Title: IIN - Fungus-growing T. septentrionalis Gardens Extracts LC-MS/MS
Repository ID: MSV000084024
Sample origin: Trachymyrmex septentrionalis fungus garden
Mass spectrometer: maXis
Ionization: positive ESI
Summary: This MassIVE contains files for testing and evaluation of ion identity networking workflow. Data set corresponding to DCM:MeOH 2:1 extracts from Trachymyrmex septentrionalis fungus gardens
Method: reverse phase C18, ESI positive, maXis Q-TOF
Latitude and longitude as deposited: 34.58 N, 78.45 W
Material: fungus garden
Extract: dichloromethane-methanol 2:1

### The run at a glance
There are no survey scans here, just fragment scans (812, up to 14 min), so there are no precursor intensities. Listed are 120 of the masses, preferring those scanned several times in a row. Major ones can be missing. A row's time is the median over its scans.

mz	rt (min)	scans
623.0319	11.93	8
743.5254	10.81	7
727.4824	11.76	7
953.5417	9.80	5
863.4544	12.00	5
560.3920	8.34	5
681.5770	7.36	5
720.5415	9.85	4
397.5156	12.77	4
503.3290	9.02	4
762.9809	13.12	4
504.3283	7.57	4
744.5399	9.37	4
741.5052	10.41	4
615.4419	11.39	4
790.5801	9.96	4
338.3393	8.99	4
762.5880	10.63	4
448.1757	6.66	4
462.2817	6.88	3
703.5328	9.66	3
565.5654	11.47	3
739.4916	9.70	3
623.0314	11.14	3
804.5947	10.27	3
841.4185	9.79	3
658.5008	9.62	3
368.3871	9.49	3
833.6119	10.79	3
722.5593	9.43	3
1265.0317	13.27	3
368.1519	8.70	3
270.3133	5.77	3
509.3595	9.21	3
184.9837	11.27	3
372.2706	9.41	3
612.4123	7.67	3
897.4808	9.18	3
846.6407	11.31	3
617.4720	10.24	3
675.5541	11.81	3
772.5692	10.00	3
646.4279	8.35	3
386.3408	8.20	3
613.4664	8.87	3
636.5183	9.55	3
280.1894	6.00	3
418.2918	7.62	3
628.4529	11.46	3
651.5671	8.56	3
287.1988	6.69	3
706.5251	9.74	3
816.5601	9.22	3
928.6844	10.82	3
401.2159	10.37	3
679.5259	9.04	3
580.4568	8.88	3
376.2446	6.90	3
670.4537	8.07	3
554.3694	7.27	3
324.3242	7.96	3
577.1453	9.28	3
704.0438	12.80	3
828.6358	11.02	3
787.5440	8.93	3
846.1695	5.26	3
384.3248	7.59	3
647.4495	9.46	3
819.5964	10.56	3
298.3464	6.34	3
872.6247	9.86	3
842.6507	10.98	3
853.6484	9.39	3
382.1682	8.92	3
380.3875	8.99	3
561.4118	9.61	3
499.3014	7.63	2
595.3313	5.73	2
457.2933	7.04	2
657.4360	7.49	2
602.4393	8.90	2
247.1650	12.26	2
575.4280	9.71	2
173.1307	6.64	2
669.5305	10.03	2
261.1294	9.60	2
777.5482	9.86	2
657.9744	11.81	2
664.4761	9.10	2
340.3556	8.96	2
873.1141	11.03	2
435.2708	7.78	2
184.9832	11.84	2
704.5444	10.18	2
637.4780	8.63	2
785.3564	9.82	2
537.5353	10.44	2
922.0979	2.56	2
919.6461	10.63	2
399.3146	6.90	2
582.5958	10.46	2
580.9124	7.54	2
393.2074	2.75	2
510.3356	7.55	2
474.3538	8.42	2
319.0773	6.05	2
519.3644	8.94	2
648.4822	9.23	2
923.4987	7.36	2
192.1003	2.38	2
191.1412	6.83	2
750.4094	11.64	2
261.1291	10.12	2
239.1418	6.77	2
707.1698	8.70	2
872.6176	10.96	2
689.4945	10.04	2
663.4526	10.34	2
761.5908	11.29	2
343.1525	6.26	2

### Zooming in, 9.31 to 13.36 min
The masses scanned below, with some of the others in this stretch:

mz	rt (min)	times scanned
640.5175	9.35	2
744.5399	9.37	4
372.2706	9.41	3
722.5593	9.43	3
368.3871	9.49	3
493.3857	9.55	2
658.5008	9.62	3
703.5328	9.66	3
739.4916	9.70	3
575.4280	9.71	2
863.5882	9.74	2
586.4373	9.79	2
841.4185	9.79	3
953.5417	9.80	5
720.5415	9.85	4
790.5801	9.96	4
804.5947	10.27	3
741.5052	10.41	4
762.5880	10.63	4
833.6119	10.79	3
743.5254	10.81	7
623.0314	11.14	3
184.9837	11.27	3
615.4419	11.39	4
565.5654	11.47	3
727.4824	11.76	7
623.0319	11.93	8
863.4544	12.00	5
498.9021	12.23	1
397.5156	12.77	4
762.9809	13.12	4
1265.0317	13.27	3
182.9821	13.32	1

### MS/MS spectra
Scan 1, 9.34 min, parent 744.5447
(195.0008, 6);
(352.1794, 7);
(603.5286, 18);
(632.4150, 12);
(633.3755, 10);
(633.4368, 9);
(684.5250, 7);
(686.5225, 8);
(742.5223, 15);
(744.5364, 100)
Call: Precursor loses C2H4O2 to 684.5250, C2H8NO4P to 603.5286.

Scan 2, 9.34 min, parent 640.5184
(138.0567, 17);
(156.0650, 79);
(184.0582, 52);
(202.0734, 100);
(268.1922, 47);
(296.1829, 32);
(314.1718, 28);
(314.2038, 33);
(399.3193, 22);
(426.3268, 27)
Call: Tentative composition C37H70NO7+. A better scan would help confirm this. (p = 0.80).
Assigned peaks: m/z 268.1922 C15H26NO3+ | m/z 156.0650 C7H10NO3+

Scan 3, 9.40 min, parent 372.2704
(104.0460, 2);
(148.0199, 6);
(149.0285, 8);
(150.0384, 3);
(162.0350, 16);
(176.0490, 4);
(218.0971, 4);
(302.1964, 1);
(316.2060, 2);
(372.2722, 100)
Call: Tentative composition C24H38NS+. A better scan would help confirm this.

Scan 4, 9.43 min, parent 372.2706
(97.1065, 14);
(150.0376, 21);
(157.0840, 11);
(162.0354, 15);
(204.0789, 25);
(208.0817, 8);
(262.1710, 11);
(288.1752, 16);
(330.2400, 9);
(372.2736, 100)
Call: Ion formula C24H38NS+; adduct and structure open. A better scan would help confirm this.

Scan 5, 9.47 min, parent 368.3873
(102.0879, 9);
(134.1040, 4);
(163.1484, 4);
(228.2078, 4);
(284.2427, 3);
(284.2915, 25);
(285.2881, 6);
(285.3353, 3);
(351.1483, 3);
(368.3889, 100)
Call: Tentative composition C24H50NO+. A better scan would help confirm this.

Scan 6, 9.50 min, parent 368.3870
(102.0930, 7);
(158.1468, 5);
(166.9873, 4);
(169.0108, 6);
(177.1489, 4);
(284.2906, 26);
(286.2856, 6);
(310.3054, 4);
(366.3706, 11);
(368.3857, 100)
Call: Tentative composition C24H50NO+.

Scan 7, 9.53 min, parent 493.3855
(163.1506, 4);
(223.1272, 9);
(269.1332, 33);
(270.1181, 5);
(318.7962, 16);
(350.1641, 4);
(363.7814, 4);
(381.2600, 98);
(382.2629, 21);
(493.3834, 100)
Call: Likely formula C28H54O5 ([M+Na]+, ion C28H54NaO5+). A better scan would help confirm this. (p = 0.78).
Chance of each structure for C28H54O5 [M+Na]+: 2-ethylhexyl 6-[6-(2-ethylhexoxy)-6-oxohexoxy]hexanoate, CCCCC(CC)COC(=O)CCCCCOCCCCCC(=O)OCC(CC)CCCC 0.17 | not listed 0.83
Assigned peaks: m/z 493.3834 precursor | m/z 381.2600 C20H38NaO5+ (loss of C8H16)

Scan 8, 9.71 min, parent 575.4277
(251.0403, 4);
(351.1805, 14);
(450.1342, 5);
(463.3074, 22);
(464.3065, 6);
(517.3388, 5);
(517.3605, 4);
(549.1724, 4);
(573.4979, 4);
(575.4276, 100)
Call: Tentative composition C33H60NaO6+.

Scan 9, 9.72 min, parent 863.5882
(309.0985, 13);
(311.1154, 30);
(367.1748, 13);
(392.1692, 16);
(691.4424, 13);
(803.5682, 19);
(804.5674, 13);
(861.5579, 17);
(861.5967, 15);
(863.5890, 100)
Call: Precursor loses C2H4O2 to 803.5682.

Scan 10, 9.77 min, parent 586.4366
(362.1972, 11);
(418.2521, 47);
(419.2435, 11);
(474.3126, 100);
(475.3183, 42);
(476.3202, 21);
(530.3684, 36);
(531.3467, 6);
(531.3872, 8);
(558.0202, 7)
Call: Tentative composition C36H61NO3P+. (p = 0.66).
Assigned peaks: m/z 474.3126 C28H45NO3P+ (loss of C8H16) | m/z 418.2521 C24H37NO3P+ (loss of C12H24)

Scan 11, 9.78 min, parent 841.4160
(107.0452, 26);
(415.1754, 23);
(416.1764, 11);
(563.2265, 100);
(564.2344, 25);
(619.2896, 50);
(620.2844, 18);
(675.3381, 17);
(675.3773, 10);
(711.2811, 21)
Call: Tentatively CC(C)(C)c1cc(CCC(=O)OCC(COC(=O)CCc2ccc(O)cc2)(COC(=O)CCc2ccc(O)cc2)COC(=O)CCc2ccc(O)cc2)cc(C(C)(C)C)c1O (C49H60O12, [M+H]+). (p = 0.59). Class: Carboxylic acids and derivatives. A better scan would help confirm this.
Chance of each structure for C49H60O12 [M+H]+: CC(C)(C)c1cc(CCC(=O)OCC(COC(=O)CCc2ccc(O)cc2)(COC(=O)CCc2ccc(O)cc2)COC(=O)CCc2ccc(O)cc2)cc(C(C)(C)C)c1O 0.59 | not listed 0.41
Assigned peaks: m/z 711.2811 C41H43O11+ (loss of C8H18O) | m/z 675.3381 C36H51O12+ (loss of C13H10) | m/z 619.2896 C36H43O9+ | m/z 563.2265 C32H35O9+ | m/z 415.1754 C23H27O7+

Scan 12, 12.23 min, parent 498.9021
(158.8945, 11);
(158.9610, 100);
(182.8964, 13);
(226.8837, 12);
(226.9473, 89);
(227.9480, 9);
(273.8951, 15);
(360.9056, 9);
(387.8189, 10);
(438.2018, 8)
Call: Reads as salt cluster ion. A better scan would help confirm this. (p = 0.77)

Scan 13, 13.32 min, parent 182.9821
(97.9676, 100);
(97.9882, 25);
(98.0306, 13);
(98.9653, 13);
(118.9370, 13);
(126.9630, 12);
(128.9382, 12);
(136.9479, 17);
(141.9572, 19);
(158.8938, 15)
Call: Reads as inorganic or metal-containing ion. A better scan would help confirm this. (p = 0.73)

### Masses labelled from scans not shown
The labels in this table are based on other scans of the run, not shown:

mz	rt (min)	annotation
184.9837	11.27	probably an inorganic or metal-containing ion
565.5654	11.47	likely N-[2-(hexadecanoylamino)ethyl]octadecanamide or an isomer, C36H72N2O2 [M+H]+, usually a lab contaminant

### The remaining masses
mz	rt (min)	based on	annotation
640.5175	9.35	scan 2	tentatively C37H70NO7+
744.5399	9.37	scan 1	no label
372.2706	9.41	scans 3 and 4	tentatively C24H38NS+
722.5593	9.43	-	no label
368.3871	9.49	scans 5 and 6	tentatively C24H50NO+
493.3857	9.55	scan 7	probably C28H54O5 [M+Na]+
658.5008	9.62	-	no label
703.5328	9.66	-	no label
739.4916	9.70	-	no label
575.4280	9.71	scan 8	tentatively C33H60NaO6+
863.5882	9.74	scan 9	no label
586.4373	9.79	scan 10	tentatively C36H61NO3P+
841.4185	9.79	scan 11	tentatively CC(C)(C)c1cc(CCC(=O)OCC(COC(=O)CCc2ccc(O)cc2)(COC(=O)CCc2ccc(O)cc2)COC(=O)CCc2ccc(O)cc2)cc(C(C)(C)C)c1O, C49H60O12 [M+H]+, usually a lab contaminant
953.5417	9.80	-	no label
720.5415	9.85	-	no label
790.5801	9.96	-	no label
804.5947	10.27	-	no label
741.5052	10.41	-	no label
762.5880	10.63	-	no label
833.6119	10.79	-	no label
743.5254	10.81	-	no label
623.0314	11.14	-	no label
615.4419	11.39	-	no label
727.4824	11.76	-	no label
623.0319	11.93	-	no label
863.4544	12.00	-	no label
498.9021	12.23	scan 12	probably a salt cluster ion
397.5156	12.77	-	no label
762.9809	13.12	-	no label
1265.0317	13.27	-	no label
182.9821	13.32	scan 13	probably an inorganic or metal-containing ion